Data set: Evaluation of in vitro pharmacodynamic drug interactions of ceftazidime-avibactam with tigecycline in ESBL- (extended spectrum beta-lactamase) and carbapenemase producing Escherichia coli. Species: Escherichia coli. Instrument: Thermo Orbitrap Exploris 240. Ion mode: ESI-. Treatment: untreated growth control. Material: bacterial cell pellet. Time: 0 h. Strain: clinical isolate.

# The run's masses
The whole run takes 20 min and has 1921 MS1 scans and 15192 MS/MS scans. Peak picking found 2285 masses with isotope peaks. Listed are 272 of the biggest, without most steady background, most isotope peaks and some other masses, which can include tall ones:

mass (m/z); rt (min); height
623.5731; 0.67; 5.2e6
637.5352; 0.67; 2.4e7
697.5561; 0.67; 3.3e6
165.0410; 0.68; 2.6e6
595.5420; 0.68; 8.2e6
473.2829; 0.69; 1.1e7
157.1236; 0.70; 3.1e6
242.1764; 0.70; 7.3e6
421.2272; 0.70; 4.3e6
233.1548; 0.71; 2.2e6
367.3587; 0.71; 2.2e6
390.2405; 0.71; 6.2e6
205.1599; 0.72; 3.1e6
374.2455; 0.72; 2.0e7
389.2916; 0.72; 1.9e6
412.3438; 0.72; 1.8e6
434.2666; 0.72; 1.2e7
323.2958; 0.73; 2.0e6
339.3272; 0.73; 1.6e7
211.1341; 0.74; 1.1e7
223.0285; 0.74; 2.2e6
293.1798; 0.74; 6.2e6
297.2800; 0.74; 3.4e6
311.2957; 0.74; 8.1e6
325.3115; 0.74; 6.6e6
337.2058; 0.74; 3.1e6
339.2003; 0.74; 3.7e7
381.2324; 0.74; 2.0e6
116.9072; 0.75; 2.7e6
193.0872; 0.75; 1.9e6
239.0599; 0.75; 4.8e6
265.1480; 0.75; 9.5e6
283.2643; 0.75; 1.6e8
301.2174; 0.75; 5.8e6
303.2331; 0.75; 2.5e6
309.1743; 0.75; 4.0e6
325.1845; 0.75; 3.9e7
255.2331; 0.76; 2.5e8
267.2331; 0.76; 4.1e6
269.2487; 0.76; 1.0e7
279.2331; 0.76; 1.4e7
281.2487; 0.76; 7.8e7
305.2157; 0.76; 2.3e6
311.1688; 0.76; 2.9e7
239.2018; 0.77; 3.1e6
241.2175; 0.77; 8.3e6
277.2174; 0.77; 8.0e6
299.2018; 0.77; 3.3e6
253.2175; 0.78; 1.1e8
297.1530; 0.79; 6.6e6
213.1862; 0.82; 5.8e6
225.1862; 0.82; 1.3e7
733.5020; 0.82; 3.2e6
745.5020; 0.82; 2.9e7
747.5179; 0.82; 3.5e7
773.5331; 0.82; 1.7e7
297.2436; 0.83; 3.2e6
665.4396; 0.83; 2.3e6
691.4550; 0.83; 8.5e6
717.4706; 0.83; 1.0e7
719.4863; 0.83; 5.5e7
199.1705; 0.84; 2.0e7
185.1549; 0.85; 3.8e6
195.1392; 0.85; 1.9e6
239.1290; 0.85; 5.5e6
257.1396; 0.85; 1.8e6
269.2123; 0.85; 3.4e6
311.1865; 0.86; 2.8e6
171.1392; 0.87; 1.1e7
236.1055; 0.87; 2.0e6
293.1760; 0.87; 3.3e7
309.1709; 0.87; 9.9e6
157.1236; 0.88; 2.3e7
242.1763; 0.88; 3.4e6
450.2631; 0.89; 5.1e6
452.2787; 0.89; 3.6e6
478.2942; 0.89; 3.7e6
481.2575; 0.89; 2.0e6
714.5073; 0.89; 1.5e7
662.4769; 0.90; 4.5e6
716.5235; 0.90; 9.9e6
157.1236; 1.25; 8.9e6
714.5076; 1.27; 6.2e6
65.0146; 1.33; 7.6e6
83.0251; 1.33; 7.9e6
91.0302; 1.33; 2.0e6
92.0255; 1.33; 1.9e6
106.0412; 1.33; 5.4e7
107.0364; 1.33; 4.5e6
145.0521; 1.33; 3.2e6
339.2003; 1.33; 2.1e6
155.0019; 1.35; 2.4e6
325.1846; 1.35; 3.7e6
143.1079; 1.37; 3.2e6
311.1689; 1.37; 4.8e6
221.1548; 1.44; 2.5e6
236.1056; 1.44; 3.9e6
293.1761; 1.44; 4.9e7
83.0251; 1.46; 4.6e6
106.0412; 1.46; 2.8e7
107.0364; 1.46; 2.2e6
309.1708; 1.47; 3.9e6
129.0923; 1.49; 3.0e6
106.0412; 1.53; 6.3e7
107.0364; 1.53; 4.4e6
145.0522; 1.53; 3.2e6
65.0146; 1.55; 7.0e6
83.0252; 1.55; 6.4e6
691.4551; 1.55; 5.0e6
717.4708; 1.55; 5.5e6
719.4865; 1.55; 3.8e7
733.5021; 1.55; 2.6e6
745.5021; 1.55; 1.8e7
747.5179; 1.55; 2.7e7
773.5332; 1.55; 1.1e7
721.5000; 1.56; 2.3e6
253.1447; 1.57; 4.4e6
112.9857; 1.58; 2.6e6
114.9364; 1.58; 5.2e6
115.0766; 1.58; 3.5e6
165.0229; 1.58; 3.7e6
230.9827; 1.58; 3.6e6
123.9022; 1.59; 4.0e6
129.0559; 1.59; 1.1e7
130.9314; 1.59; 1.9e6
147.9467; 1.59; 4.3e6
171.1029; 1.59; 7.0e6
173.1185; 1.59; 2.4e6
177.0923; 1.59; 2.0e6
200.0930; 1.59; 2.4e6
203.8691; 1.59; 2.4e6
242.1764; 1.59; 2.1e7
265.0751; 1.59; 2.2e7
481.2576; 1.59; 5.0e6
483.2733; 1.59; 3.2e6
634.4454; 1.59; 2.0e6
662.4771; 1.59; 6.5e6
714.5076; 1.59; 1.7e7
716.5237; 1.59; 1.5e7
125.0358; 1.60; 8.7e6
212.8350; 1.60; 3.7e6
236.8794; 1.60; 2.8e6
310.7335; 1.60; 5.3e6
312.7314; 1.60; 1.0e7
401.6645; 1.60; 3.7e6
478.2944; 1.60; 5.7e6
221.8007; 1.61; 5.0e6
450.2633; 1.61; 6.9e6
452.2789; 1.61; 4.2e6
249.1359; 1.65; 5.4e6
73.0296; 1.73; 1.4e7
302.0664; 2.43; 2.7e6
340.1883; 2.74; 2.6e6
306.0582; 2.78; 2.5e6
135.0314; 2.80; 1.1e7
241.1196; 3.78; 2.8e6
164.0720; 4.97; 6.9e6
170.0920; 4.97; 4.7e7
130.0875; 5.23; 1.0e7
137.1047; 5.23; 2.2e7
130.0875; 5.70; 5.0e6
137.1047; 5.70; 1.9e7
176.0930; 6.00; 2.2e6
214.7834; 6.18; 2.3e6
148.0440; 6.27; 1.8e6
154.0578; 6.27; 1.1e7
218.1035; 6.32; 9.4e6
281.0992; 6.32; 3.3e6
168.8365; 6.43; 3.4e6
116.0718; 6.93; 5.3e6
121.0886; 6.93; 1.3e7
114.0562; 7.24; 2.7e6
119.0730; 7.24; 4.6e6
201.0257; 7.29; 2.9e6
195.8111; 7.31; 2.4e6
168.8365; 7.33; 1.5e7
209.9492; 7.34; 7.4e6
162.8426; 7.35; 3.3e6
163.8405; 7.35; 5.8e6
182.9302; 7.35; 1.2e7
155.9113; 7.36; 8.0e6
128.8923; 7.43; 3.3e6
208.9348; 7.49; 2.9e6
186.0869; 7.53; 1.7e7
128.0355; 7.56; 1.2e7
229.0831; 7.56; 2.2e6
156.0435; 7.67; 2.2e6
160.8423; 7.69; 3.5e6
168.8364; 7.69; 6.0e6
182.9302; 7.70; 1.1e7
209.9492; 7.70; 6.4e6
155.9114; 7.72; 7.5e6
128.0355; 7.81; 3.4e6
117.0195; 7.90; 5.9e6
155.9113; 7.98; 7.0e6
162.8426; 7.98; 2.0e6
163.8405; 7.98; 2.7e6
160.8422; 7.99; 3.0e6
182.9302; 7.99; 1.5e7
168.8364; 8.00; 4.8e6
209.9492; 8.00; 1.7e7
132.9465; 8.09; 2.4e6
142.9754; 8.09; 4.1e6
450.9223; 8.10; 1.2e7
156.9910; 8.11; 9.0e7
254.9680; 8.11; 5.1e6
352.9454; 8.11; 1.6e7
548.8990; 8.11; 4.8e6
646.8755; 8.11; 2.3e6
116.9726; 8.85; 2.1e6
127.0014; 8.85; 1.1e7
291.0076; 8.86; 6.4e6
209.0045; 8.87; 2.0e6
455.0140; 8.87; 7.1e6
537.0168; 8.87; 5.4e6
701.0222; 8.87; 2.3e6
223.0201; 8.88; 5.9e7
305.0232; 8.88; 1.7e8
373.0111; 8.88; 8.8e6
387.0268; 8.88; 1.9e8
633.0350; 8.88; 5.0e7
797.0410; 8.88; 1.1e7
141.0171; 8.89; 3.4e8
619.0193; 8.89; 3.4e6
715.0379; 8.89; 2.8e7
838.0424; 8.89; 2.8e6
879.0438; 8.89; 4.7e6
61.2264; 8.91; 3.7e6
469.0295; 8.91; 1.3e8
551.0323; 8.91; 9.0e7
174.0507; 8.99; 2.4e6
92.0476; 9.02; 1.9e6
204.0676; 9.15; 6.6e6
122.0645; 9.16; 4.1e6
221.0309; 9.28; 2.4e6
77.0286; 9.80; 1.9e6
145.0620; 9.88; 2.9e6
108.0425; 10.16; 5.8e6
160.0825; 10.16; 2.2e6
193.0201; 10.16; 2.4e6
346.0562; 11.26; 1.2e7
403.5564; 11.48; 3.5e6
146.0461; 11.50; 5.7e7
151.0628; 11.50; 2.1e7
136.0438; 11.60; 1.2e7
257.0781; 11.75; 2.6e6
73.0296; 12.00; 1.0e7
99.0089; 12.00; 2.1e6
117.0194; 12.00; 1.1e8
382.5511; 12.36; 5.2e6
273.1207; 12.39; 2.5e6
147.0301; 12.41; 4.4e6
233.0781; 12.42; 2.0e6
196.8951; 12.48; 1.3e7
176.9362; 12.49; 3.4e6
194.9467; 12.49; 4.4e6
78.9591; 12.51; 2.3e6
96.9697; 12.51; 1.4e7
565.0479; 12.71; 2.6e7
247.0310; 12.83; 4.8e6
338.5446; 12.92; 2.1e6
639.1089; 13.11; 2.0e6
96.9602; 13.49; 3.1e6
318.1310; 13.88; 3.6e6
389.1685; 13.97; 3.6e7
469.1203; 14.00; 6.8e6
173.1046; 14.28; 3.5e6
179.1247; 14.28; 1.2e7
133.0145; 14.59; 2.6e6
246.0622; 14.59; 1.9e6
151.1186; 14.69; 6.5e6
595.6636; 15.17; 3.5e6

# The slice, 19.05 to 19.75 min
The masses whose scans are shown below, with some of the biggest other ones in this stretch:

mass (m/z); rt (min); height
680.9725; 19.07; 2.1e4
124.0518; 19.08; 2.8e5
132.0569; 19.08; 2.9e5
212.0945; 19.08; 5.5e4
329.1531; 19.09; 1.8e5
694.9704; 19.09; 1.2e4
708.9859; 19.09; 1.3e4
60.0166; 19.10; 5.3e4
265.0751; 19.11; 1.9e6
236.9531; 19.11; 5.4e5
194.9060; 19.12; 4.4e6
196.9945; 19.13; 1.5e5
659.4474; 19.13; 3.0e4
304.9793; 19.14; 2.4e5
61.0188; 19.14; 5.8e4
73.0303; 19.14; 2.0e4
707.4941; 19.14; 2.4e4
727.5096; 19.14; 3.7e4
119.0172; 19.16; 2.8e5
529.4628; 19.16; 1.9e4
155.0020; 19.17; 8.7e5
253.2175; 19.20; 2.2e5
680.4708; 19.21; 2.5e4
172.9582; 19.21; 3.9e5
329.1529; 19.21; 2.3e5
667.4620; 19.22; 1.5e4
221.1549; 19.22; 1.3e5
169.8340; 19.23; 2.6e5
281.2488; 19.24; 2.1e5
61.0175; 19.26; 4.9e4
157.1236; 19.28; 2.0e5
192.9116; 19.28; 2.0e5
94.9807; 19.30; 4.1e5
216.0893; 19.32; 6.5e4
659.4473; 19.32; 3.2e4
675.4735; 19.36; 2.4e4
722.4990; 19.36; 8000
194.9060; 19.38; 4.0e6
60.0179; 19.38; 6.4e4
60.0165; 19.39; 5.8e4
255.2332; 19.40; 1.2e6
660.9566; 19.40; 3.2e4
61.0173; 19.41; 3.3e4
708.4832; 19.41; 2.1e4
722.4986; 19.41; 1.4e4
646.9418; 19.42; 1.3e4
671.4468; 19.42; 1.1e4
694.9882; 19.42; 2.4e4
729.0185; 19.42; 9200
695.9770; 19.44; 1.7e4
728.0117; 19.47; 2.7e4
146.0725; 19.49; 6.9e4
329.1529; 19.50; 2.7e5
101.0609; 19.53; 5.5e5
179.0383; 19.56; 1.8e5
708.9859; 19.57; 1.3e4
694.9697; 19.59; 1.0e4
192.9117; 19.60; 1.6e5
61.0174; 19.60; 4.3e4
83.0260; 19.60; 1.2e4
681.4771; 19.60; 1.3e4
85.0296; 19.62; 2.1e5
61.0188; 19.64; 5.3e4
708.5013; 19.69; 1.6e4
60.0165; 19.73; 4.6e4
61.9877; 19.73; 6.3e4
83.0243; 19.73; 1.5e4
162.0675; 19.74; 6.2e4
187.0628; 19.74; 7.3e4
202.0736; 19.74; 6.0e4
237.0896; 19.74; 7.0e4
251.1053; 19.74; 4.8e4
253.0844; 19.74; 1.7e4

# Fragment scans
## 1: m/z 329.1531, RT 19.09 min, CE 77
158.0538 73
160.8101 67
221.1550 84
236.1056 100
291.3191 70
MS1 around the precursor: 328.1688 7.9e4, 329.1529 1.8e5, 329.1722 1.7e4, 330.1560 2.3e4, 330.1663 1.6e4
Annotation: Ion formula probably C17H26ClO4-. Much of the strong signal is not assigned to this ion.

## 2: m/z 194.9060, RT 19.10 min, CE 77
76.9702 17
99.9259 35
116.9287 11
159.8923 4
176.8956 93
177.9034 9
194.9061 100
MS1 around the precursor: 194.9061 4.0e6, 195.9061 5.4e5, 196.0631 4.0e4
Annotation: Reads as inorganic or metal-containing ion. (p = 0.80)

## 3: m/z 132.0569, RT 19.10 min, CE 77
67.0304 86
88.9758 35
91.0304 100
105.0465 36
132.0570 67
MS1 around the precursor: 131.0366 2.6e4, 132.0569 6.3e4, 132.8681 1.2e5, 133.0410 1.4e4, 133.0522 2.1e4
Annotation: Ion C7H6N3-, likely [M-H]- of C7H7N3; structure open. This scan alone may not settle the call. (p = 0.78).
Fragment ions: 132.0570 = C7H6N3- precursor | 105.0465 = C6H5N2- (HCN lost) | 91.0304 = C5H3N2- (C2H3N lost) | 67.0304 = C3H3N2- (C4H3N lost)

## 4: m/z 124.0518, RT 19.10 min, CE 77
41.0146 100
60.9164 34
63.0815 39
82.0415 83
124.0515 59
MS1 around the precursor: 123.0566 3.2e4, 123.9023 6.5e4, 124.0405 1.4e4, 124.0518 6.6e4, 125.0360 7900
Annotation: Ion C5H6N3O-, likely [M-H]- of C5H7N3O; structure open. (p = 0.88) The spectrum may be mixed.
Fragment ions: 124.0515 = C5H6N3O- precursor | 82.0415 = C3H4N3- (C2H2O lost)

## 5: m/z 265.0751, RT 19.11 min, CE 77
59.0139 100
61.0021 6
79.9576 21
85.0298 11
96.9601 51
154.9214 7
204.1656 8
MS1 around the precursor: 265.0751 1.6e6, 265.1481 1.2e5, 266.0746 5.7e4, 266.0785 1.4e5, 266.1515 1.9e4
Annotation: Ion formula C10H17O6S-; adduct and structure open. This scan alone may not settle the call. (p = 0.91).
Fragment ions: 96.9601 = HO4S- (C10H16O2 lost) | 85.0298 = C4H5O2- (C6H12O4S lost) | 59.0139 = C2H3O2-

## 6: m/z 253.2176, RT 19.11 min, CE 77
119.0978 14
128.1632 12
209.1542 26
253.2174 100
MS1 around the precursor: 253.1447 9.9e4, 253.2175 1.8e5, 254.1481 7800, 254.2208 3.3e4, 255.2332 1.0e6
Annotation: Ion C16H29O2-, likely [M-H]- of C16H30O2; structure open.

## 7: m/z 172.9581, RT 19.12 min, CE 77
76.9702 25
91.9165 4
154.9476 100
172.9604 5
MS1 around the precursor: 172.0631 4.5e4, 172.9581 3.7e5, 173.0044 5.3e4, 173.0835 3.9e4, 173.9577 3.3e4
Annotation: Ion formula probably C2H5O5S2-. This scan alone may not settle the call. (p = 0.84).
Fragment ions: 172.9604 = C2H5O5S2- precursor | 154.9476 = C2H3O4S2- (H2O lost) | 76.9702 = CHO2S- (CH4O3S lost)

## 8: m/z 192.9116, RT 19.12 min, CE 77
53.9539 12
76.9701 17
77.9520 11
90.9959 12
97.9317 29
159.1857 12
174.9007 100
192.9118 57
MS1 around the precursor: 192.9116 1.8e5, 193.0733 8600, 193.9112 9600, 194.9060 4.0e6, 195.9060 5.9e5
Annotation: Reads as inorganic or metal-containing ion. This scan alone may not settle the call. (p = 0.78)

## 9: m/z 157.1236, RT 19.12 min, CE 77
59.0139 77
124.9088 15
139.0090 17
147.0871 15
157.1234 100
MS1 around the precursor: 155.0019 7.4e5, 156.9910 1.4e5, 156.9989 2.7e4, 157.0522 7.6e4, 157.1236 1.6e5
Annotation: Ion C9H17O2-, likely [M-H]- of C9H18O2; structure open. (p = 0.80) The spectrum may be mixed.
Fragment ions: 157.1234 = C9H17O2- precursor | 59.0139 = C2H3O2- (C7H14 lost)
Possible structures for C9H18O2 [M-H]- (probability): 0.28 Heptyl acetate, CCCCCCCOC(C)=O | 0.72 something else

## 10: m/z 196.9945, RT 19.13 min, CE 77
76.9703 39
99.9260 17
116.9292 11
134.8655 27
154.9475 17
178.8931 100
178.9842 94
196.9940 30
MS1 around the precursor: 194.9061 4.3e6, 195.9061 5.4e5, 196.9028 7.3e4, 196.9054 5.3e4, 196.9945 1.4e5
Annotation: Reads as inorganic or metal-containing ion. (p = 0.80) The spectrum may be mixed.

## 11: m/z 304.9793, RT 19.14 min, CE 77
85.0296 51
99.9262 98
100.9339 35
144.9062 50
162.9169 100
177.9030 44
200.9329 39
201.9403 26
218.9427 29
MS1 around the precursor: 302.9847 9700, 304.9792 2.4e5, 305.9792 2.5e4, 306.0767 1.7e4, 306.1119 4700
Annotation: Reads as inorganic or metal-containing ion. (p = 0.80)

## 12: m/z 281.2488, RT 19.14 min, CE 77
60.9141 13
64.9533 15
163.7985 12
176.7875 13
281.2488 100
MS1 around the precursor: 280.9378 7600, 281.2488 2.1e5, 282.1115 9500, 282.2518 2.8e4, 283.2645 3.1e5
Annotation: Ion formula C18H33O2-; adduct and structure open.

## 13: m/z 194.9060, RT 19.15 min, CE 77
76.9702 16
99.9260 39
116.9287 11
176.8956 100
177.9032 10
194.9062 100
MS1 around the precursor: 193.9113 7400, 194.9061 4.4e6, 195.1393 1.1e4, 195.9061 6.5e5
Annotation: Reads as inorganic or metal-containing ion. (p = 0.80)

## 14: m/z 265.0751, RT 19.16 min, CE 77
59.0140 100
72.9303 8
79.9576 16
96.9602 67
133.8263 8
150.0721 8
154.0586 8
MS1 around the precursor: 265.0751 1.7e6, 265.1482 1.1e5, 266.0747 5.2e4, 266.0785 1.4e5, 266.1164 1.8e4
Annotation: Ion formula probably C10H17O6S-. (p = 0.72).
Fragment ions: 96.9602 = HO4S- (C10H16O2 lost) | 59.0140 = C2H3O2-

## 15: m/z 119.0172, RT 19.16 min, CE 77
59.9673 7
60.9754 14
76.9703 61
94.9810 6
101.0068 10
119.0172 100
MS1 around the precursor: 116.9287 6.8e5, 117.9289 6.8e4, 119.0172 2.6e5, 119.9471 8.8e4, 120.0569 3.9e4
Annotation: Ion formula probably C4H7O2S-. (p = 0.51). Likely class: Sulfonyls.
Fragment ions: 119.0172 = C4H7O2S- precursor | 101.0068 = C4H5OS- (H2O lost) | 76.9703 = CHO2S- (C3H6 lost) | 60.9754 = CHOS- (C3H6O lost)

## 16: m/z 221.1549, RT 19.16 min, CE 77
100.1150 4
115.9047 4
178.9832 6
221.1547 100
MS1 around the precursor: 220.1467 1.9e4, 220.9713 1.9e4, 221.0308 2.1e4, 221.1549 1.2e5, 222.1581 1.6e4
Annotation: Ion formula probably C14H21O2-. May be an in-source fragment.

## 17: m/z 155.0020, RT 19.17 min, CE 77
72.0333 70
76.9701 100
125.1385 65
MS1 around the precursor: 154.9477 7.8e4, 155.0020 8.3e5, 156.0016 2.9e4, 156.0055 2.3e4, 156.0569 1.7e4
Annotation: Ion formula probably C3H7O5S-.

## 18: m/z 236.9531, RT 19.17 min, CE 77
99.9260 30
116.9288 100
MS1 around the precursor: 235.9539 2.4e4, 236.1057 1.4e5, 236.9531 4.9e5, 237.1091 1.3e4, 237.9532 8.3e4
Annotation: Reads as inorganic or metal-containing ion. This scan alone may not settle the call. (p = 0.78)

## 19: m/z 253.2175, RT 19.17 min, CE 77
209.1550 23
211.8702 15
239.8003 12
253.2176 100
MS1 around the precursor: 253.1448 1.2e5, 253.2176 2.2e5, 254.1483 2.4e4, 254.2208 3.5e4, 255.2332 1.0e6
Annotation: Ion C16H29O2-, likely [M-H]- of C16H30O2; structure open.

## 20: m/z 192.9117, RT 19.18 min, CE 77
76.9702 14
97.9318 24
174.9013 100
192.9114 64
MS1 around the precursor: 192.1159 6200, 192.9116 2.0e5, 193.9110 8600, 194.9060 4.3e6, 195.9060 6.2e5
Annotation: Reads as inorganic or metal-containing ion. This scan alone may not settle the call. (p = 0.78)

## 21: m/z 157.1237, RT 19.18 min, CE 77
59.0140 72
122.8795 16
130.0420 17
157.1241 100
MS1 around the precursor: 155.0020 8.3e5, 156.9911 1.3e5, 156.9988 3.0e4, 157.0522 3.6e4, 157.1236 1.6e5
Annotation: Ion C9H17O2-, likely [M-H]- of C9H18O2; structure open. (p = 0.88) The spectrum may be mixed.
Fragment ions: 157.1241 = C9H17O2- precursor | 59.0140 = C2H3O2- (C7H14 lost)
Possible structures for C9H18O2 [M-H]- (probability): 0.29 Heptyl acetate, CCCCCCCOC(C)=O | 0.71 something else

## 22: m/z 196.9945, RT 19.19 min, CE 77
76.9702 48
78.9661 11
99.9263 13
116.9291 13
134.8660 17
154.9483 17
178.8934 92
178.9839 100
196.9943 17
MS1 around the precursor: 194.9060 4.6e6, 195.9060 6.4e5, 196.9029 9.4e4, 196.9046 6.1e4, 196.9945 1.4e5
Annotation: Reads as inorganic or metal-containing ion. (p = 0.80) The spectrum may be mixed.

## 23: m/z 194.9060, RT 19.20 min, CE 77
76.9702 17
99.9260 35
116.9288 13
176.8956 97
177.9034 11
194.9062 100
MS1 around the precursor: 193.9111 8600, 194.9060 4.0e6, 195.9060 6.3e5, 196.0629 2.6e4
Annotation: Reads as inorganic or metal-containing ion. (p = 0.80)

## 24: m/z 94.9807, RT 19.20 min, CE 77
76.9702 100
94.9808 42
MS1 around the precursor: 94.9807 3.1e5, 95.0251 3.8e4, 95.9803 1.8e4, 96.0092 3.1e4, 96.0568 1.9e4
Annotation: Ion formula CH3O3S-; adduct and structure open. This scan alone may not settle the call. (p = 0.96).
Fragment ions: 94.9808 = CH3O3S- precursor | 76.9702 = CHO2S- (H2O lost)
Possible structures for CH4O3S [M-H]- (probability): 0.22 Methanesulfonic acid, CS(=O)(=O)O | 0.05 C=S(=O)(O)O | 0.73 something else

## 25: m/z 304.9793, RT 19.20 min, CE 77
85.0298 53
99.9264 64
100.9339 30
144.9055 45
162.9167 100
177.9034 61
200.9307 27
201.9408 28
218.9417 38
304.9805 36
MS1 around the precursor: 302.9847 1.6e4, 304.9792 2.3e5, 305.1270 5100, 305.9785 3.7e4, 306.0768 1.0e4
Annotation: Reads as inorganic or metal-containing ion. (p = 0.80)

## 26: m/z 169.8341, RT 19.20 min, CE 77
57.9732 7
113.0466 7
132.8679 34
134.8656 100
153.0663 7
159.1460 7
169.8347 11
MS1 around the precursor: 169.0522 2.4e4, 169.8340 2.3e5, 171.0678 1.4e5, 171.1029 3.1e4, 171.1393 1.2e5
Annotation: Reads as inorganic or metal-containing ion. This scan alone may not settle the call. (p = 0.78)

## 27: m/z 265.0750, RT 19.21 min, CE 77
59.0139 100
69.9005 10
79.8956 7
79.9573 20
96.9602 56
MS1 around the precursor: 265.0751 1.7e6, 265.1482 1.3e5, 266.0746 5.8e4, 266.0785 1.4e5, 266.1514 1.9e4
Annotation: Ion formula probably C10H17O6S-. This scan alone may not settle the call. (p = 0.87).
Fragment ions: 96.9602 = HO4S- (C10H16O2 lost) | 59.0139 = C2H3O2-

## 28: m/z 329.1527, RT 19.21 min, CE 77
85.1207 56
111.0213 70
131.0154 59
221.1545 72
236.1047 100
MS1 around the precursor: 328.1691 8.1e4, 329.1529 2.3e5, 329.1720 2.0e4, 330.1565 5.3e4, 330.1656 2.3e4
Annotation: Ion formula probably C17H26ClO4-.

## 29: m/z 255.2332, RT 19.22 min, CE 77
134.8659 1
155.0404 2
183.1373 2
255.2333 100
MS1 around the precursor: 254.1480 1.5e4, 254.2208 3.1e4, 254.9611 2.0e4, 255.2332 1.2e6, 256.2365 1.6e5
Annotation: Ion formula C16H31O2-; adduct and structure open.

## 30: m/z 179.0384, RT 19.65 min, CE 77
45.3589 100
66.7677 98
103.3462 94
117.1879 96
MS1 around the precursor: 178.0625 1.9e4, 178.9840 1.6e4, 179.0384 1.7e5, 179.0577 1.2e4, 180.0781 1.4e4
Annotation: Ion formula C6H11O4S-; adduct and structure open. This scan alone may not settle the call. Much of the strong signal is not assigned to this ion.

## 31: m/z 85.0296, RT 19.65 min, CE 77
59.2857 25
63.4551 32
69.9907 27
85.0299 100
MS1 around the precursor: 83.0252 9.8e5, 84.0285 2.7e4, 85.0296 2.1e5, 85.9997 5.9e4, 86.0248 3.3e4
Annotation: Ion formula probably C4H5O2-. This scan alone may not settle the call.

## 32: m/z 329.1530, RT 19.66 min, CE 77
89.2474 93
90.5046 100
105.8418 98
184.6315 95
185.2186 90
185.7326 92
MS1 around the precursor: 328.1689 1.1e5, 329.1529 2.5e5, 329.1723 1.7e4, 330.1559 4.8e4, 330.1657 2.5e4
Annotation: Ion formula probably C17H26ClO4-. This scan alone may not settle the call. Much of the strong signal is not assigned to this ion.

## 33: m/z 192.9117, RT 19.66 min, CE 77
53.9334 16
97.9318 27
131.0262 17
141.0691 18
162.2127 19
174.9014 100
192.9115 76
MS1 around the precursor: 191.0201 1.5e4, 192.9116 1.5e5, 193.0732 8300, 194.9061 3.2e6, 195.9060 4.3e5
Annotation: Reads as inorganic or metal-containing ion. (p = 0.65)

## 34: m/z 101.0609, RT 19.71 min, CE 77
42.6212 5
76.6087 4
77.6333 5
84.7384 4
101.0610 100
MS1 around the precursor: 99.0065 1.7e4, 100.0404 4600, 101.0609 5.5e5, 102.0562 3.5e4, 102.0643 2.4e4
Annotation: Ion formula C5H9O2-; adduct and structure open. This scan alone may not settle the call.

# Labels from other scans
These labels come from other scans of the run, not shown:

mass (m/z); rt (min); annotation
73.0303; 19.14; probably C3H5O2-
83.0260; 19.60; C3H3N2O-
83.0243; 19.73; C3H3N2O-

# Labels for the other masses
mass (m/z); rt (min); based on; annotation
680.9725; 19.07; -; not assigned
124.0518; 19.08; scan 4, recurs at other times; probably C5H7N3O [M-H]- (the spectrum may be mixed) (perhaps background, or a peak's tail)
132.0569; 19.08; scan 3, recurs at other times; probably C7H7N3 [M-H]- (perhaps background, or a peak's tail)
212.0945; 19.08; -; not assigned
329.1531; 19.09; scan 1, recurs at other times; tentatively C17H26ClO4- (the spectrum may be mixed) (perhaps background, or a peak's tail)
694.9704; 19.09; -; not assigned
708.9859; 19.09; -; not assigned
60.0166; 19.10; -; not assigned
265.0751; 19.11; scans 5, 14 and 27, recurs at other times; probably C10H17O6S- (perhaps background, or a peak's tail)
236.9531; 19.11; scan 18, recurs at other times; probably an inorganic or metal-containing ion (perhaps background, or a peak's tail)
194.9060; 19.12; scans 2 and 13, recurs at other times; probably an inorganic or metal-containing ion (perhaps background, or a peak's tail)
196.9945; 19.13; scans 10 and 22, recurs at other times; probably an inorganic or metal-containing ion (perhaps background, or a peak's tail)
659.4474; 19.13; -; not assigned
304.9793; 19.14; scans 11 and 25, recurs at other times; probably an inorganic or metal-containing ion (perhaps background, or a peak's tail)
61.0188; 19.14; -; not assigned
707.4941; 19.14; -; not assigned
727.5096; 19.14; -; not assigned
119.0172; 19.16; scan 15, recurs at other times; tentatively C4H7O2S- (perhaps background, or a peak's tail)
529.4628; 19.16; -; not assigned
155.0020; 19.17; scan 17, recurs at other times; tentatively C3H7O5S- (perhaps background, or a peak's tail)
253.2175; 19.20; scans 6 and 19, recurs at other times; probably C16H30O2 [M-H]- (perhaps background, or a peak's tail)
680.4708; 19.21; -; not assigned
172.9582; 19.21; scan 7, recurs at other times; tentatively C2H5O5S2- (perhaps background, or a peak's tail)
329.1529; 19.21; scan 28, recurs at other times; tentatively C17H26ClO4- (perhaps background, or a peak's tail)
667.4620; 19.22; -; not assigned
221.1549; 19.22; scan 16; tentatively C14H21O2-
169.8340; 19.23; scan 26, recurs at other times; probably an inorganic or metal-containing ion (perhaps background, or a peak's tail)
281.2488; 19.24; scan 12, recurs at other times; probably C18H33O2- (perhaps background, or a peak's tail)
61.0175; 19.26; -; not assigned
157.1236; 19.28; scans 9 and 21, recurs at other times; probably C9H18O2 [M-H]- (the spectrum may be mixed) (perhaps background, or a peak's tail)
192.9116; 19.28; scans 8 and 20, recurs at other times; probably an inorganic or metal-containing ion (perhaps background, or a peak's tail)
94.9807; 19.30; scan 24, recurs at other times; probably CH3O3S- (perhaps background, or a peak's tail)
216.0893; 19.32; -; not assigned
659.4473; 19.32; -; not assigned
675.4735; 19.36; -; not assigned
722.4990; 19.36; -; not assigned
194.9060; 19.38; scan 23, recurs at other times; probably an inorganic or metal-containing ion (perhaps background, or a peak's tail)
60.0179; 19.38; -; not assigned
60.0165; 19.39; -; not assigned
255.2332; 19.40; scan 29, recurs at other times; probably C16H31O2- (perhaps background, or a peak's tail)
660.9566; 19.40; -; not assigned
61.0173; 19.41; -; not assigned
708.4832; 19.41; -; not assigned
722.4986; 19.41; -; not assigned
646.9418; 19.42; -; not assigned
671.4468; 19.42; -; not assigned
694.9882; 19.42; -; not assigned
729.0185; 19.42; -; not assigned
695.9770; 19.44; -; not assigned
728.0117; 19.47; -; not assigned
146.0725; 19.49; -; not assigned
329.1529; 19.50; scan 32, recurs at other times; tentatively C17H26ClO4- (the spectrum may be mixed) (perhaps background, or a peak's tail)
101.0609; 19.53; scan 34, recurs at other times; probably C5H9O2- (perhaps background, or a peak's tail)
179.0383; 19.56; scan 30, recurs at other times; probably C6H11O4S- (the spectrum may be mixed) (perhaps background, or a peak's tail)
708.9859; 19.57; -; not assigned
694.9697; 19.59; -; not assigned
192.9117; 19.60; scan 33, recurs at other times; probably an inorganic or metal-containing ion (perhaps background, or a peak's tail)
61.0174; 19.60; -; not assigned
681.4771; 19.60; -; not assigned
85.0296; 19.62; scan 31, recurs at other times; tentatively C4H5O2- (perhaps background, or a peak's tail)
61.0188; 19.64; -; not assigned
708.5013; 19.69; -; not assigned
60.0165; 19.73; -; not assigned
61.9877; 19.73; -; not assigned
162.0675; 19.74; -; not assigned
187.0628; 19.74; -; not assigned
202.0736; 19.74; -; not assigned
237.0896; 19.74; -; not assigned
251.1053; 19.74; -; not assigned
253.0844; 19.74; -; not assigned